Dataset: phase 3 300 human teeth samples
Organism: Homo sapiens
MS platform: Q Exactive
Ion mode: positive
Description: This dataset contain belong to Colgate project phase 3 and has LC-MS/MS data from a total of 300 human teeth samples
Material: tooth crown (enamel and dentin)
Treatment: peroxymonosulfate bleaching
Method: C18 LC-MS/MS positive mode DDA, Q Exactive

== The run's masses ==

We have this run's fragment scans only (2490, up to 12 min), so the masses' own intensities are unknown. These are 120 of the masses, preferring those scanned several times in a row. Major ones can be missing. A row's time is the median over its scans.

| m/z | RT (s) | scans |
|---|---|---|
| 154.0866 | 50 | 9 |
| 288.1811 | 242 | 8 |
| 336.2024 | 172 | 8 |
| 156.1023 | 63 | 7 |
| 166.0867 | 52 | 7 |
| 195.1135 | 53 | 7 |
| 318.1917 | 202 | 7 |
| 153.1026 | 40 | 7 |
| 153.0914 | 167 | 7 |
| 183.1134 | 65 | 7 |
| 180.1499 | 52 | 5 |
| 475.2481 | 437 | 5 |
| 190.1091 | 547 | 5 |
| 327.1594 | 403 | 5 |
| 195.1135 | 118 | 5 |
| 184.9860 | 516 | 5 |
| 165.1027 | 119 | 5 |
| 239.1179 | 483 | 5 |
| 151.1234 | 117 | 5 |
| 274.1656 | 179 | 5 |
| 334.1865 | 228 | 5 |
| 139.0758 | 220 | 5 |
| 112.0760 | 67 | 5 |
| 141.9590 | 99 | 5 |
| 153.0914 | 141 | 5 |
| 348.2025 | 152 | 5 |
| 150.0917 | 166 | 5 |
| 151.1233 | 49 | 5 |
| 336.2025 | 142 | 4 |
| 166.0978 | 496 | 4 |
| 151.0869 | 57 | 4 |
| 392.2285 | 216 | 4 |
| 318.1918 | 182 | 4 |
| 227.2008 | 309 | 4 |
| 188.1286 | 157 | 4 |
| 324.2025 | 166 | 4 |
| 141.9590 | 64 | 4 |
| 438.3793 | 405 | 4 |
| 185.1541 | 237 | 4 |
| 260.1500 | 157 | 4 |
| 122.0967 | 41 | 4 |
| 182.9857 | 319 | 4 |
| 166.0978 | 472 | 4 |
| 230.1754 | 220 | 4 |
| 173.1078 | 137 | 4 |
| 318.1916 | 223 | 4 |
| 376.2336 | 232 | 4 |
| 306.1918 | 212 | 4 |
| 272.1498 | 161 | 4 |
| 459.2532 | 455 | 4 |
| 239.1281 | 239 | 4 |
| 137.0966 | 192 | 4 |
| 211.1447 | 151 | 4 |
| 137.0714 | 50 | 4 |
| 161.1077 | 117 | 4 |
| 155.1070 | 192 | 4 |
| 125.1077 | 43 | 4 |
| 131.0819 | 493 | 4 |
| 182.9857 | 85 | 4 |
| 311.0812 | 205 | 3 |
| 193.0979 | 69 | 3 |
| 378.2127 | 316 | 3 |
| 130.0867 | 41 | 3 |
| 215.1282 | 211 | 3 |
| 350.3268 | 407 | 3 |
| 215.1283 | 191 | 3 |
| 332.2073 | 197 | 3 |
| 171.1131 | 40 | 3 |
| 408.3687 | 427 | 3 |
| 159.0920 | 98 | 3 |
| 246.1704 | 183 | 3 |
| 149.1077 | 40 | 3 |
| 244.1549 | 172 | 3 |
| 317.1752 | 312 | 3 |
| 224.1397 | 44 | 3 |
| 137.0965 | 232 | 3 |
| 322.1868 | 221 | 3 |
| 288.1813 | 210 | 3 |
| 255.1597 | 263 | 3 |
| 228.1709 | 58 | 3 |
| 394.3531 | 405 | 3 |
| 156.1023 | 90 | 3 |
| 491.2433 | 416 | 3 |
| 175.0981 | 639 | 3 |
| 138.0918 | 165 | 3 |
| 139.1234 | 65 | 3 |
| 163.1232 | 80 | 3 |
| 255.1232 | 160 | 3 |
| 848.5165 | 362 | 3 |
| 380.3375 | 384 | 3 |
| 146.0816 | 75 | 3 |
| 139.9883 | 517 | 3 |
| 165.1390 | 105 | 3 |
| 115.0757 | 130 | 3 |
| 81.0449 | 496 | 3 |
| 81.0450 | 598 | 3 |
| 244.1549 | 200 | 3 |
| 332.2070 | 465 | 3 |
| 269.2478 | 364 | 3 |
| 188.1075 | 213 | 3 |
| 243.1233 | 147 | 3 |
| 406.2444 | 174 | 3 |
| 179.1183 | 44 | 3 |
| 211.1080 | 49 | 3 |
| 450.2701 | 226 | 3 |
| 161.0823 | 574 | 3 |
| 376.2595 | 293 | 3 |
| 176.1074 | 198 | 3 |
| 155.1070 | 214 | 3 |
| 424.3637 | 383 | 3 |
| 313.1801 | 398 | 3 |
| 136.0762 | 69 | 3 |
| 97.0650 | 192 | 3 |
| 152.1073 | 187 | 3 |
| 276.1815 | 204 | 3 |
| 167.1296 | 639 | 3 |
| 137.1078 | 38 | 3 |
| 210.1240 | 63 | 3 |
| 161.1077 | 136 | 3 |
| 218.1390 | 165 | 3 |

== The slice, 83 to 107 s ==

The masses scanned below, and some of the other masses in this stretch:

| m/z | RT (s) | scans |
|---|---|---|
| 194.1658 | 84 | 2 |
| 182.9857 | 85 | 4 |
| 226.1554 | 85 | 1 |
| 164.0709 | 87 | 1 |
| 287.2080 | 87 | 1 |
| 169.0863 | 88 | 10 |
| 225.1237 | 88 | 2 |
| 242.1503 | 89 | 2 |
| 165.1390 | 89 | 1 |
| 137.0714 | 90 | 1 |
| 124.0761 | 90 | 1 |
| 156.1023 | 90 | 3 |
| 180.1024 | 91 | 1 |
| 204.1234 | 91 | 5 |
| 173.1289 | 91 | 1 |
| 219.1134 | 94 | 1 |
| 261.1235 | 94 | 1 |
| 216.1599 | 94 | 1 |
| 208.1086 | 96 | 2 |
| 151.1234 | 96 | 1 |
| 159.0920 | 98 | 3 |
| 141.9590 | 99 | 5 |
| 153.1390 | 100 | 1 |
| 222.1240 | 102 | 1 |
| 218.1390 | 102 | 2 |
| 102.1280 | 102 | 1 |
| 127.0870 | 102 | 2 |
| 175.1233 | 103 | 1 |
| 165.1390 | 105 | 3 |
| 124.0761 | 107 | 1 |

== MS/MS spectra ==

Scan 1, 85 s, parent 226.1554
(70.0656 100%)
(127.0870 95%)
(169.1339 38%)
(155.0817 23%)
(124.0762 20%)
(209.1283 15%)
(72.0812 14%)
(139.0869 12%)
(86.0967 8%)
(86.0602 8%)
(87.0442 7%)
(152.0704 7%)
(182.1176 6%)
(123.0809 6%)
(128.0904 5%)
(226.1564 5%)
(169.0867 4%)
Fragment formulas: 209.1283 C11H17N2O2+, 169.1339 C9H17N2O+, 155.0817 C7H11N2O2+, 127.0870 C6H11N2O+, 124.0762 C7H10NO+, 70.0656 C4H8N+. Composition C11H20N3O2+; not identified further.

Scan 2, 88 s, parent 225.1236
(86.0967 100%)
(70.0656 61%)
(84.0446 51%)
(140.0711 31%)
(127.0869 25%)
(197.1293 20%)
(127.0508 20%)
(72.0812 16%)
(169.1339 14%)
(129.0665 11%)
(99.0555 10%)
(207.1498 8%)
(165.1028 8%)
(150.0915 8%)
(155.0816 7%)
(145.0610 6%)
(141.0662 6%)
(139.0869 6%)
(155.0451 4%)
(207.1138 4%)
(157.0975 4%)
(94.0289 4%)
Peaks explained: 86.0967 C5H12N+, 84.0446 C4H6NO+, 70.0656 C4H8N+. Composition C11H17N2O3+; not identified further.

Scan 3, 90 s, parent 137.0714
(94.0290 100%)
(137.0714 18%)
Composition C7H9N2O+; not identified further.

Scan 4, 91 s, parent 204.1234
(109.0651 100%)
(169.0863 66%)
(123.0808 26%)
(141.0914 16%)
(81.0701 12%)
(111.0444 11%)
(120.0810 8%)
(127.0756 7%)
Peaks explained: 169.0863 C9H13O3+, 141.0914 C8H13O2+, 109.0651 C7H9O+. Composition C9H18NO4+; not identified further. Likely class: Lactones.

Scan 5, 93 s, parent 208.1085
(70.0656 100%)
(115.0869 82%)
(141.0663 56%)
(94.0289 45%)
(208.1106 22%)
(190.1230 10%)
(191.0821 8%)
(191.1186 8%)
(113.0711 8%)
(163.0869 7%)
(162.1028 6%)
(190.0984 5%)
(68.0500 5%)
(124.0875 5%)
Assigned ions: 141.0663 C6H9N2O2+, 115.0869 C5H11N2O+, 94.0289 C5H4NO+, 70.0656 C4H8N+. Ion C10H14N3O2+, likely [M+H]+ of C10H13N3O2; structure open.
Ranked candidates for C10H13N3O2 [M+H]+:
- N-(2-oxopiperidin-3-yl)-1H-pyrrole-2-carboxamide, O=C(NC1CCCNC1=O)c1ccc[nH]1 (35%)
- 1-(1H-pyrrole-2-carbonyl)pyrrolidine-2-carboxamide, NC(=O)C1CCCN1C(=O)c1ccc[nH]1 (7%)
- not listed (58%)

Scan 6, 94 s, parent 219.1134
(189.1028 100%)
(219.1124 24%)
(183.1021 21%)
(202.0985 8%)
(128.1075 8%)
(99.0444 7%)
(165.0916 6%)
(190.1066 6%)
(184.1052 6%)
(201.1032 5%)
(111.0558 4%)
Losses from the precursor: CH2O to 189.1028. Assigned ions: 189.1028 C11H13N2O+, 165.0916 C10H13O2+, 99.0444 C5H7O2+. Ion C12H15N2O2+, likely [M+H]+ of C12H14N2O2; structure open.

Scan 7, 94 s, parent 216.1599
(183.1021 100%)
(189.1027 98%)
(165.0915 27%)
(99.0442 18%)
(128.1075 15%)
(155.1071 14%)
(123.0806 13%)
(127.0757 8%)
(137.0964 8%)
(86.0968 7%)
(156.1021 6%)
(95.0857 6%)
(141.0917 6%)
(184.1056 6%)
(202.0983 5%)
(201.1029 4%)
Assigned product ions: 155.1071 C9H15O2+, 137.0964 C9H13O+, 128.1075 C7H14NO+, 127.0757 C7H11O2+, 99.0442 C5H7O2+, 86.0968 C5H12N+. Tentative composition C11H22NO3+. Some main peaks are unassigned, so the spectrum may be mixed.

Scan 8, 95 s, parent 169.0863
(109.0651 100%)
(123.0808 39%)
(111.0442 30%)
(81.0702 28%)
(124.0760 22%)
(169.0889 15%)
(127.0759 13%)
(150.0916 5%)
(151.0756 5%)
Fragments: 127.0759 C7H11O2+, 111.0442 C6H7O2+, 109.0651 C7H9O+, 81.0702 C6H9+. Composition C9H13O3+; not identified further.

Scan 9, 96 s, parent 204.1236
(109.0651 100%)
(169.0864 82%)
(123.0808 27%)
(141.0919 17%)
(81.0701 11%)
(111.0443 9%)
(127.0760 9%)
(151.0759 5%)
Fragment formulas: 169.0864 C9H13O3+, 141.0919 C8H13O2+, 109.0651 C7H9O+. Ion C9H18NO4+, likely [M+NH4]+ of C9H14O4; structure open.
Ranked candidates for C9H14O4 [M+NH4]+:
- 3-(2,2-dimethyl-5-oxooxolan-3-yl)propanoic acid, CC1(C)OC(=O)CC1CCC(=O)O (6%)
- 3-hydroxy-5,5-dimethyl-3-(2-oxopropyl)oxolan-2-one, CC(=O)CC1(O)CC(C)(C)OC1=O (4%)
- not listed (90%)

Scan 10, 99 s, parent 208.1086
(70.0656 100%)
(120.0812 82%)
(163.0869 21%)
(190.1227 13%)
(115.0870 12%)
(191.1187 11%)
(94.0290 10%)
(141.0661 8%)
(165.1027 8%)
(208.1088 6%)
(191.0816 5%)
Losses from the precursor: CH3NO to 163.0869. Peaks explained: 120.0812 C8H10N+, 70.0656 C4H8N+. Ion C10H14N3O2+, likely [M+H]+ of C10H13N3O2; structure open.

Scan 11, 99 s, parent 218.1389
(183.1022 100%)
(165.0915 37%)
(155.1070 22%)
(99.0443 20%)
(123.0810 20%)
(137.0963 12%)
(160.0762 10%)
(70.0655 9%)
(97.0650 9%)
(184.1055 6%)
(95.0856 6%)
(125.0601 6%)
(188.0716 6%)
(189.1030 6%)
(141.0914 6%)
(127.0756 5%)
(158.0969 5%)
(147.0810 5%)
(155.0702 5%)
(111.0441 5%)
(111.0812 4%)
Fragment formulas: 183.1022 C10H15O3+, 165.0915 C10H13O2+, 155.1070 C9H15O2+, 99.0443 C5H7O2+. Ion C10H20NO4+, likely [M+NH4]+ of C10H16O4; structure open.
Ranked candidates for C10H16O4 [M+NH4]+:
- 6,9-dioxo-decanoic acid, CC(=O)CCC(=O)CCCCC(=O)O (17%)
- not listed (83%)

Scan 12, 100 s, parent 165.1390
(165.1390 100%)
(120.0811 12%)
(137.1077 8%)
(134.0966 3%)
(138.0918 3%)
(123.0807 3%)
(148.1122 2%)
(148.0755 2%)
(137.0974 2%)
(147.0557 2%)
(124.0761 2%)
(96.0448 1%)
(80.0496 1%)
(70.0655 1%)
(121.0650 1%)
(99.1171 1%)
Peaks explained: 137.1077 C8H13N2+, 120.0811 C8H10N+. Composition C10H17N2+; not identified further.

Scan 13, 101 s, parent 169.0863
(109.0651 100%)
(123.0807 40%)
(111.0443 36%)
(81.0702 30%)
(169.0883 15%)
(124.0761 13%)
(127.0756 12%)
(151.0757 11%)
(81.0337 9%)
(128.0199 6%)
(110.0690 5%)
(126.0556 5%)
Assigned ions: 151.0757 C9H11O2+, 127.0756 C7H11O2+, 111.0443 C6H7O2+, 109.0651 C7H9O+, 81.0702 C6H9+, 81.0337 C5H5O+. Composition C9H13O3+; not identified further.

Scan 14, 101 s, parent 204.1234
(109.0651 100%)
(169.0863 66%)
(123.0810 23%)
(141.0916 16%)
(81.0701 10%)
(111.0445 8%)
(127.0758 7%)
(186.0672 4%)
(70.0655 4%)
Fragment formulas: 169.0863 C9H13O3+, 141.0916 C8H13O2+, 127.0758 C7H11O2+, 111.0445 C6H7O2+, 109.0651 C7H9O+, 81.0701 C6H9+. Composition C9H18NO4+; not identified further. Likely class: Lactones.

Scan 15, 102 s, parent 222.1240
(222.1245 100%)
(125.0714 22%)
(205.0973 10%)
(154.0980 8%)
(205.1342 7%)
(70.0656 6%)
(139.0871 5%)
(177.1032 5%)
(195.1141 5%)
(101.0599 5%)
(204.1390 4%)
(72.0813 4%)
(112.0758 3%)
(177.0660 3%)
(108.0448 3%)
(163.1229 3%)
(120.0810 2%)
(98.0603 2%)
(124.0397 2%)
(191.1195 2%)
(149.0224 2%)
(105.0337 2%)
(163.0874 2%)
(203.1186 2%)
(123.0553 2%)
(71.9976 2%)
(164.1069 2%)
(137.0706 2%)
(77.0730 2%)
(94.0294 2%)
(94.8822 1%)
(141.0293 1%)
Peaks explained: 205.0973 C11H13N2O2+, 154.0980 C7H12N3O+, 125.0714 C6H9N2O+, 70.0656 C4H8N+. Composition C11H16N3O2+; not identified further.

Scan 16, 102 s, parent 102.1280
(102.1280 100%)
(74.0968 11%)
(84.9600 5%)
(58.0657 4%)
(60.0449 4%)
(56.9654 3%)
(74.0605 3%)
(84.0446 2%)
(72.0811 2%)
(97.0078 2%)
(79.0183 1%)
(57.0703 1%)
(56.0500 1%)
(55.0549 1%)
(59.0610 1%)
Losses from the precursor: C2H4 to 74.0968. Assigned product ions: 74.0968 C4H12N+, 58.0657 C3H8N+. [M+H]+ of C6H15N, probably Triethylamine, CCN(CC)CC.

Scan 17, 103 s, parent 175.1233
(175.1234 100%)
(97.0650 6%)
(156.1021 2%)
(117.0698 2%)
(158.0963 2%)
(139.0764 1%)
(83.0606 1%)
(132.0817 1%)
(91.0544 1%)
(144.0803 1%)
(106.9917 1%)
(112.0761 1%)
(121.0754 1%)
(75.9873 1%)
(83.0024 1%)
Losses from the precursor: NH3 to 158.0963, CH5N to 144.0803. Fragment formulas: 158.0963 C11H12N+, 144.0803 C10H10N+, 132.0817 C9H10N+, 117.0698 C9H9+, 91.0544 C7H7+, 83.0606 C4H7N2+. Ion C11H15N2+, likely [M+H]+ of C11H14N2; structure open.

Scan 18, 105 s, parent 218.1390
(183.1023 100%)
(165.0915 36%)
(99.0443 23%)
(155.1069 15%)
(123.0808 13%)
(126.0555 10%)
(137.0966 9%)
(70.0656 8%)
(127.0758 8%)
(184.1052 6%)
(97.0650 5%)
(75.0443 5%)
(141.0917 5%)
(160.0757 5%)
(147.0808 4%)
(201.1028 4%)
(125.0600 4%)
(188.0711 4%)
Fragment formulas: 183.1023 C10H15O3+, 165.0915 C10H13O2+, 155.1069 C9H15O2+, 99.0443 C5H7O2+. Ion C10H20NO4+, likely [M+NH4]+ of C10H16O4; structure open.
Ranked candidates for C10H16O4 [M+NH4]+:
- 6,9-dioxo-decanoic acid, CC(=O)CCC(=O)CCCCC(=O)O (17%)
- not listed (83%)

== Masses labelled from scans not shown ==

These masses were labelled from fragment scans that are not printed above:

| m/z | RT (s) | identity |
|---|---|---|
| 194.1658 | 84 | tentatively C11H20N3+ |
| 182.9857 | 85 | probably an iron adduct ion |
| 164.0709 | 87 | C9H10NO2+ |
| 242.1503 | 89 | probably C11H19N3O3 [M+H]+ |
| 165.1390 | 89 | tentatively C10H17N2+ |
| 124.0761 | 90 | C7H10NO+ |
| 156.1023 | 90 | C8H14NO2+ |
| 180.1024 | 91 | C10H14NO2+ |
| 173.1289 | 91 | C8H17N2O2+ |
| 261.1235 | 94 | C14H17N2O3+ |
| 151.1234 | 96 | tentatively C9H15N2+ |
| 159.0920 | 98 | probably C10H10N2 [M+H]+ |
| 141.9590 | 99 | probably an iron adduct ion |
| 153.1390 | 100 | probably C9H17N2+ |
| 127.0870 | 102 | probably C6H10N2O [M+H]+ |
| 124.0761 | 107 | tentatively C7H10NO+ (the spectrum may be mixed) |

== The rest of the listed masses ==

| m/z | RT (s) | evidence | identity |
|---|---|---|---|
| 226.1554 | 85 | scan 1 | C11H20N3O2+ |
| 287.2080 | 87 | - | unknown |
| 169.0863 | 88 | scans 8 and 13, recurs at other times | C9H13O3+ (perhaps background, or a peak's tail) |
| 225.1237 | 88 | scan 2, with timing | probably [M+H-NH3]+ of the molecule that gives 242.1503 (C11H19N3O3) |
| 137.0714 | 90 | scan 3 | C7H9N2O+ |
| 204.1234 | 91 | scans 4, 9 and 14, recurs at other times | probably C9H14O4 [M+NH4]+ (perhaps background, or a peak's tail) |
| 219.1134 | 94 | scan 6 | probably C12H14N2O2 [M+H]+ |
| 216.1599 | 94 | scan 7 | tentatively C11H22NO3+ (the spectrum may be mixed) |
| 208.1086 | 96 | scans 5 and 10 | probably C10H13N3O2 [M+H]+ |
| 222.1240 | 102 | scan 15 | C11H16N3O2+ |
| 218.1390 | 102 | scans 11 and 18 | probably C10H16O4 [M+NH4]+ |
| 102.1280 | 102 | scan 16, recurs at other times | likely Triethylamine, C6H15N [M+H]+, usually a lab contaminant (perhaps background, or a peak's tail) |
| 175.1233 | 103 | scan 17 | probably C11H14N2 [M+H]+ |
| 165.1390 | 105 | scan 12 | C10H17N2+ |

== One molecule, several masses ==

- At 89 s, 2 masses probably come from one molecule, C11H19N3O3: 242.1503 [M+H]+ and 225.1237 [M+H-NH3]+.